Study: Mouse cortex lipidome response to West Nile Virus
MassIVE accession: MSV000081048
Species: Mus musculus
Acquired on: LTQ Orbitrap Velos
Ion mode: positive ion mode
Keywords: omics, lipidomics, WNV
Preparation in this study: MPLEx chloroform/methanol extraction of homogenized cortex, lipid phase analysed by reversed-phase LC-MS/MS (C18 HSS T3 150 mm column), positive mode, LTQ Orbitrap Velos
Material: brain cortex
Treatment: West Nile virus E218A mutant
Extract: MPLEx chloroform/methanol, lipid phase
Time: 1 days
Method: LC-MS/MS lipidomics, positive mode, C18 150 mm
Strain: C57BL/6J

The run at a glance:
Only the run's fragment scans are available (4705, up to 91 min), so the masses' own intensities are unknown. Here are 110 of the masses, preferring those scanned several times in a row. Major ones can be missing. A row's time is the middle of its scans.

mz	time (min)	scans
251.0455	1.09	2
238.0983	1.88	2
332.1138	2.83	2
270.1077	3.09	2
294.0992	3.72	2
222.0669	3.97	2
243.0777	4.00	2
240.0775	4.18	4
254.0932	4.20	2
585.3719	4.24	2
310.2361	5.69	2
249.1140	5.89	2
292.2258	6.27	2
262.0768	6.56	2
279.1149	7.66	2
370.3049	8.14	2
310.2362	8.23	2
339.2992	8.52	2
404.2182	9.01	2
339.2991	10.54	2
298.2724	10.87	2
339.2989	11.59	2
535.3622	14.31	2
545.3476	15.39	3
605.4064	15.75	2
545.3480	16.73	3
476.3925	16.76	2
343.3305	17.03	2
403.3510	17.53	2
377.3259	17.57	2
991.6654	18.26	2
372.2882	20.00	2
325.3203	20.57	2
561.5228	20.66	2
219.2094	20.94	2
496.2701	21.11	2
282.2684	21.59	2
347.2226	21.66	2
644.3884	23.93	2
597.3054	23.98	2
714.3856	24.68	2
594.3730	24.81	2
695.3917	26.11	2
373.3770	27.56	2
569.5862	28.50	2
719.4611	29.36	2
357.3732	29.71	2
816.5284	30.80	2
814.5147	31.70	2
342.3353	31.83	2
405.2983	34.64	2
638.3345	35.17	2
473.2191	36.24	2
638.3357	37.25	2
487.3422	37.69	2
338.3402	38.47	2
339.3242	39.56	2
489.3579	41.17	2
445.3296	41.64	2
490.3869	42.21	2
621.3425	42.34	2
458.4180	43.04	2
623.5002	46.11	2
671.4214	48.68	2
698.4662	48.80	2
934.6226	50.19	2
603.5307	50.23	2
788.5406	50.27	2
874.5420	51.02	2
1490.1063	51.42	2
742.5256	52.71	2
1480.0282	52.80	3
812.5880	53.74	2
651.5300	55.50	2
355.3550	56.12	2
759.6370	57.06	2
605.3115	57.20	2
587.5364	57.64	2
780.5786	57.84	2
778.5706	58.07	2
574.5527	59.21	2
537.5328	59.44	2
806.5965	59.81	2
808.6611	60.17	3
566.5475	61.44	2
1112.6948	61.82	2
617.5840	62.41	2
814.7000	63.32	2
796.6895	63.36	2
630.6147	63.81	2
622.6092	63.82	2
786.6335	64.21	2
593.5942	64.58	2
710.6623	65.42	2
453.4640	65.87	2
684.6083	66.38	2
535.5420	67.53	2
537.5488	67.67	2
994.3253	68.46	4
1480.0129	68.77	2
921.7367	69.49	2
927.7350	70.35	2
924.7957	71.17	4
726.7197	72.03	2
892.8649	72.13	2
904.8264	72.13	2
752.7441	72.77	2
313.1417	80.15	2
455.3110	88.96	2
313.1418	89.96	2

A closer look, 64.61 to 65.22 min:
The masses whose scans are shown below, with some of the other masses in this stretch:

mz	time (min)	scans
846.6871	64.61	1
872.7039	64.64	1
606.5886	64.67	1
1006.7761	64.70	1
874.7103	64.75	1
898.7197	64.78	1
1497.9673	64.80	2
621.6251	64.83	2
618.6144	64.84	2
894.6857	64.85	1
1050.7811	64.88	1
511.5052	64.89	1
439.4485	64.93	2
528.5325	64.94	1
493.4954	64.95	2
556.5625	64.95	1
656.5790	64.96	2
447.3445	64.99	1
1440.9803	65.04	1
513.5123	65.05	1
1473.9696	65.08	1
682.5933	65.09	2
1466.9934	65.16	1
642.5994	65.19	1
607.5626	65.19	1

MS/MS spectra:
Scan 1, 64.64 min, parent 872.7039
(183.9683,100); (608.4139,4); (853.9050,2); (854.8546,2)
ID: Ion formula probably C50H99NO8P+. A better scan would help confirm this. Much of the strong signal is not assigned to this ion.

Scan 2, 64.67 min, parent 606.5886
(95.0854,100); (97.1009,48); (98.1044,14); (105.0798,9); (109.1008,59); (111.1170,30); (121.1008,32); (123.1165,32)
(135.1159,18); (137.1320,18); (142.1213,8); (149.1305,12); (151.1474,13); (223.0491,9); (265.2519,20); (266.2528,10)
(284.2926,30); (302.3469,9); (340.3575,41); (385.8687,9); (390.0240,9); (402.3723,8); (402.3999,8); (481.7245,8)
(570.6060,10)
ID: Low-mass fragments fit 151.1474 C11H19+, 137.1320 C10H17+, 135.1159 C10H15+, 123.1165 C9H15+, 121.1008 C9H13+, 111.1170 C8H15+, 109.1008 C8H13+, 97.1009 C7H13+, 95.0854 C7H11+.

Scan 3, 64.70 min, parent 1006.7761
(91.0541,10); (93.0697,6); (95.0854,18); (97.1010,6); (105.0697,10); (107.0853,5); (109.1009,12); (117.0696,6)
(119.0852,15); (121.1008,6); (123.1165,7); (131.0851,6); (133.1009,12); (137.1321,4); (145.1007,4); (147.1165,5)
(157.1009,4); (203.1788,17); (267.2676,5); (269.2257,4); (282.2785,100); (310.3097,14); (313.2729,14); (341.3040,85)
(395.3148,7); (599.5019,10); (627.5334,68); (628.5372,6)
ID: Ion formula probably C59H109NO9P+.
Assigned peaks: 627.5334 = C41H71O4+ | 599.5019 = C39H67O4+ | 395.3148 = C24H43O4+ | 341.3040 = C21H41O3+ | 313.2729 = C19H37O3+ | 310.3097 = C20H40NO+ | 282.2785 = C18H36NO+ | 269.2257 = C20H29+ | 267.2676 = C18H35O+ | 203.1788 = C15H23+ | 157.1009 = C12H13+ | 147.1165 = C11H15+ | 145.1007 = C11H13+ | 133.1009 = C10H13+ | 131.0851 = C10H11+ | 123.1165 = C9H15+ | 121.1008 = C9H13+ | 119.0852 = C9H11+ | 117.0696 = C9H9+ | 109.1009 = C8H13+ | 107.0853 = C8H11+ | 105.0697 = C8H9+ | 97.1010 = C7H13+ | 95.0854 = C7H11+ | 93.0697 = C7H9+ | 91.0541 = C7H7+
Chance of each structure for C59H108NO9P [M+H]+: 0.25 CCCCCC=CCC=CCC=CCC=CCCCC(=O)OC(COC(=O)CCCCCCCCCCCCCCCCC)COP(=O)(O)OCCNC(=O)CCCCCCCCCCCCCCC | 0.20 CCCCCC=CCC=CCC=CCC=CCCCC(=O)OCC(COP(=O)(O)OCCNC(=O)CCCCCCCCCCCCCCC)OC(=O)CCCCCCCCCCCCCCCCC | 0.55 something else

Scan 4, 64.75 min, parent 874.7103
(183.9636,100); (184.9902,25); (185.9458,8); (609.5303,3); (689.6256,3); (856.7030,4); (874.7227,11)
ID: A weak lead: PC 42:1, C50H98NO8P, [M+H]+. The selected precursor is its M+2 isotope peak.

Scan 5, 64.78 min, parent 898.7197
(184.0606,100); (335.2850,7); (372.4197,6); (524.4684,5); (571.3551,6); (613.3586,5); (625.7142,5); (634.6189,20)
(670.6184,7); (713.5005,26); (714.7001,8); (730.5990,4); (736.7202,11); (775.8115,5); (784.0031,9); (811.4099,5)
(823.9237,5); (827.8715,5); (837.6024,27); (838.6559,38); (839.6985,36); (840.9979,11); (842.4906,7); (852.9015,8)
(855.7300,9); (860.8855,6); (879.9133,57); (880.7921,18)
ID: Ion formula probably C52H101NO8P+. A better scan would help confirm this.

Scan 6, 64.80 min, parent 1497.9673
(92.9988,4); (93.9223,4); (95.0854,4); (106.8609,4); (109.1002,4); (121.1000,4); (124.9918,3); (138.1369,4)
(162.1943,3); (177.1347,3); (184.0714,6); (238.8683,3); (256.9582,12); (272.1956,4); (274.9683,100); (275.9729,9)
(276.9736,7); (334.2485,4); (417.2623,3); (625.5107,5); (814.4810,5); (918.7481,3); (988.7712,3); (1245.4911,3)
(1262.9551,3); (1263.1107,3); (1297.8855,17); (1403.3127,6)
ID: Ion formula probably C83H144NaO17P2+.
Assigned peaks: 274.9683 = C3H10NaO9P2+ | 256.9582 = C3H8NaO8P2+

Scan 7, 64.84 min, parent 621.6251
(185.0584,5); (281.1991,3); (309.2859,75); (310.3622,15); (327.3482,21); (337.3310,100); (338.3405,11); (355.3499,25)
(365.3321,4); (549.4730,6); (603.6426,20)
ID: Composition C40H81N2O2+; not identified further. A better scan would help confirm this.

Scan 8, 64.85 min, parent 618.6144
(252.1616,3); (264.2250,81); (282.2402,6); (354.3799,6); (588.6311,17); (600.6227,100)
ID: Composition C41H80NO2+; not identified further. A better scan would help confirm this. Much of the strong signal is not assigned to this ion.

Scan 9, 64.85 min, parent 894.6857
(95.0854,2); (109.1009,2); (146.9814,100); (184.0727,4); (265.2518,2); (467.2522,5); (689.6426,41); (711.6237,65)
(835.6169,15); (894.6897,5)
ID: A weak lead: PC 42:1, C50H98NO8P, [M+Na]+. Another ion of the same compound would help confirm this.
Assigned peaks: 894.6897 = C50H98NNaO8P+ (precursor) | 835.6169 = C47H89NaO8P+ (loss of C3H9N) | 146.9814 = C2H5NaO4P+

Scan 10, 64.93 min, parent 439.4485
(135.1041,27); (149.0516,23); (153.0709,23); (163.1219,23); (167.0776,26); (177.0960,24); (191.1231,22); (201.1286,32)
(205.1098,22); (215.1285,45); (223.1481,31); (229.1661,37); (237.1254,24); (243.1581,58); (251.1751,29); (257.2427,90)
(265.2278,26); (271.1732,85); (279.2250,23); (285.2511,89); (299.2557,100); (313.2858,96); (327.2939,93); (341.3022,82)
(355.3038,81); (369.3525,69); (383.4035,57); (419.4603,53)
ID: Composition C29H59O2+; not identified further. A better scan would help confirm this. Much of the strong signal is not assigned to this ion.

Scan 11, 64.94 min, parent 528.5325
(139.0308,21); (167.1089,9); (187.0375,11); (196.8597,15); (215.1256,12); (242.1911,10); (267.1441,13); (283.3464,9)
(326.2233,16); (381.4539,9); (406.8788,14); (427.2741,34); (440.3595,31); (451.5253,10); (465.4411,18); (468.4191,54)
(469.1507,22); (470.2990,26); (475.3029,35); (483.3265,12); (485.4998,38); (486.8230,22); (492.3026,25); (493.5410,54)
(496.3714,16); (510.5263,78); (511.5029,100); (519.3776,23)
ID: Ion formula probably C33H70NO3+.

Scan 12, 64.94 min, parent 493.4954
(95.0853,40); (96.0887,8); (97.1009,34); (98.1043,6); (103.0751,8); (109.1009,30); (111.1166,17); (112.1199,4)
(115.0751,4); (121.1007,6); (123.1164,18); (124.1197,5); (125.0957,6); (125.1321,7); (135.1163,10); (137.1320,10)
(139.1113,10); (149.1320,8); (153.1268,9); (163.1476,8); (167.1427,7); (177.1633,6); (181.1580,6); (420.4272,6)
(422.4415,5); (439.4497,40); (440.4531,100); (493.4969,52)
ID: Low-mass fragments fit 167.1427 C11H19O+, 163.1476 C12H19+, 153.1268 C10H17O+, 149.1320 C11H17+, 139.1113 C9H15O+, 137.1320 C10H17+, 135.1163 C10H15+, 125.1321 C9H17+, 125.0957 C8H13O+, 123.1164 C9H15+, 121.1007 C9H13+, 111.1166 C8H15+, 109.1009 C8H13+, 103.0751 C5H11O2+, 97.1009 C7H13+, 95.0853 C7H11+.

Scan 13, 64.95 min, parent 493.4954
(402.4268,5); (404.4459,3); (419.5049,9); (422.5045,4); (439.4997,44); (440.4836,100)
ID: Ion formula probably C33H65O2+. Another ion of the same compound would help confirm this. Much of the strong signal is not assigned to this ion.

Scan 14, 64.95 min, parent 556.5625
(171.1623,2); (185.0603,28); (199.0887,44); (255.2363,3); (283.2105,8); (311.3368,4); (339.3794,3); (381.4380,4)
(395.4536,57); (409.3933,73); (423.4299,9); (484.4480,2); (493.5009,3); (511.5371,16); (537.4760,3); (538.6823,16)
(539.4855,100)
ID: Ion formula probably C35H74NO3+. A better scan would help confirm this. Much of the strong signal is not assigned to this ion.

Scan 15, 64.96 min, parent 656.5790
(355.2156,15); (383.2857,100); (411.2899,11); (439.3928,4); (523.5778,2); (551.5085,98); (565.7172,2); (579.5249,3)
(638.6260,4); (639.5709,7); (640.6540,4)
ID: Ion formula probably C39H78NO6+.

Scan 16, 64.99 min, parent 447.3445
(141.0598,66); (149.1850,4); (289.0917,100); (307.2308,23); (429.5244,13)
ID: Ion formula probably C28H47O4+. A better scan would help confirm this. Much of the strong signal is not assigned to this ion.

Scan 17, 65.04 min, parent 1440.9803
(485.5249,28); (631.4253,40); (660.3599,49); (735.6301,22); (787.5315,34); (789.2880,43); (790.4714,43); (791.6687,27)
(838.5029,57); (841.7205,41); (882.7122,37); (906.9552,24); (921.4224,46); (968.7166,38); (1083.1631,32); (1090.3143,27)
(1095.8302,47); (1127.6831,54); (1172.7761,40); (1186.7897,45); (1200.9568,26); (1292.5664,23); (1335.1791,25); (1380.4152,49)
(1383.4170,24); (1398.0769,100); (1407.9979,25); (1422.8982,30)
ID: Ion formula probably C79H144NO17P2+. Much of the strong signal is not assigned to this ion.

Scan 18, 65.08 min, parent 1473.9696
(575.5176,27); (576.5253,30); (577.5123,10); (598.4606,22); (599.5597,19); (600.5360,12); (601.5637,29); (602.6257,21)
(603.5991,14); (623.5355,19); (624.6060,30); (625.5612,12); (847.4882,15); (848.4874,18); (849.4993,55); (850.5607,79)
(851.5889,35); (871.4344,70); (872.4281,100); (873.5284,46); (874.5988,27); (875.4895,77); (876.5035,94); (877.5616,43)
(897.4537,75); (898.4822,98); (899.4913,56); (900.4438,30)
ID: Ion formula probably C81H144NaO17P2+. A better scan would help confirm this. Much of the strong signal is not assigned to this ion.

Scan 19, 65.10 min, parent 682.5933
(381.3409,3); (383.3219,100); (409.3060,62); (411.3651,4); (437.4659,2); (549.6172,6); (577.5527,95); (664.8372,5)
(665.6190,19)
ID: Ion formula probably C41H80NO6+.

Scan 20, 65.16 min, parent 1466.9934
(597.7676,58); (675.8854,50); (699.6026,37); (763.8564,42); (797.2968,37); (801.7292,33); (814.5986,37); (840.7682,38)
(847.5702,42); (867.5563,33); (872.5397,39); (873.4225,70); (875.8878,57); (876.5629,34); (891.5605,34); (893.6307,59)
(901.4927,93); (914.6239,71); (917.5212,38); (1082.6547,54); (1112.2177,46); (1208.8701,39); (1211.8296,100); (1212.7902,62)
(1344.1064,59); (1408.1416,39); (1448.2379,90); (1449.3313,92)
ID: Ion formula probably C81H144NO17P2+. The selected precursor is its M+2 isotope peak.

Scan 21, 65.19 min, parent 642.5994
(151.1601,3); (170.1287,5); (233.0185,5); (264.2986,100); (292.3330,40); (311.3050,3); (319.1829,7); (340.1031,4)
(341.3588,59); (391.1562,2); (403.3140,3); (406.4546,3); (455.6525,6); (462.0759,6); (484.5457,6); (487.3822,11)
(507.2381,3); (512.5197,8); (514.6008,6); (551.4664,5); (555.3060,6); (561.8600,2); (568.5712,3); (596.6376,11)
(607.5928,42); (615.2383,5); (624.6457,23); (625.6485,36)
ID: Ion formula probably C39H80NO5+. Much of the strong signal is not assigned to this ion.

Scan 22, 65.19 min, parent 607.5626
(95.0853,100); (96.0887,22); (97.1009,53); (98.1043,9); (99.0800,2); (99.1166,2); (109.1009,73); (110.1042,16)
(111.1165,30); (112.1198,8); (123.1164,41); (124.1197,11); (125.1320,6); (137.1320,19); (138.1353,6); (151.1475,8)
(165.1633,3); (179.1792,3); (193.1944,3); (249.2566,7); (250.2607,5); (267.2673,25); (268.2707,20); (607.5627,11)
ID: Composition C39H75O4+; not identified further. Class: Glycerolipids.
Assigned peaks: 607.5627 = C39H75O4+ (precursor) | 267.2673 = C18H35O+ | 249.2566 = C18H33+ | 151.1475 = C11H19+ | 137.1320 = C10H17+ | 125.1320 = C9H17+ | 123.1164 = C9H15+ | 111.1165 = C8H15+ | 109.1009 = C8H13+ | 97.1009 = C7H13+ | 95.0853 = C7H11+

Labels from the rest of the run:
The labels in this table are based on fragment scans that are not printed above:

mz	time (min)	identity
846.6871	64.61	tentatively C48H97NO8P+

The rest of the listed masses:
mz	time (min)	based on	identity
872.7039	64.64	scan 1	tentatively C50H99NO8P+ (the spectrum may be mixed)
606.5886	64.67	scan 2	no label
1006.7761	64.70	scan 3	tentatively C59H109NO9P+
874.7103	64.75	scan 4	perhaps an isotope peak of C50H99NO8P+
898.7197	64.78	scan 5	tentatively C52H101NO8P+
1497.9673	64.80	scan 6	tentatively C83H144NaO17P2+
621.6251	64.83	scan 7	probably C40H81N2O2+
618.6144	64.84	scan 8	probably C41H80NO2+ (the spectrum may be mixed)
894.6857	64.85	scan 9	tentatively PC 42:1, C50H98NO8P [M+Na]+
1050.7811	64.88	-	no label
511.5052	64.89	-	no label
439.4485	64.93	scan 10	probably C29H59O2+ (the spectrum may be mixed)
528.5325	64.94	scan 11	tentatively C33H70NO3+
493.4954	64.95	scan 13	tentatively C33H65O2+ (the spectrum may be mixed)
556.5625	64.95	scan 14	tentatively C35H74NO3+ (the spectrum may be mixed)
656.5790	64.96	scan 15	tentatively C39H78NO6+
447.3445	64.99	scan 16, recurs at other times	tentatively C28H47O4+ (the spectrum may be mixed) (perhaps background, or a peak's tail)
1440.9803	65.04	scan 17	tentatively C79H144NO17P2+ (the spectrum may be mixed)
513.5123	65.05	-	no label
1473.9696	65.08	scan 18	tentatively C81H144NaO17P2+ (the spectrum may be mixed)
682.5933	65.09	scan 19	tentatively C41H80NO6+
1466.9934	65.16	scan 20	perhaps an isotope peak of C81H144NO17P2+
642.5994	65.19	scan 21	tentatively C39H80NO5+ (the spectrum may be mixed)
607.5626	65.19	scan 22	C39H75O4+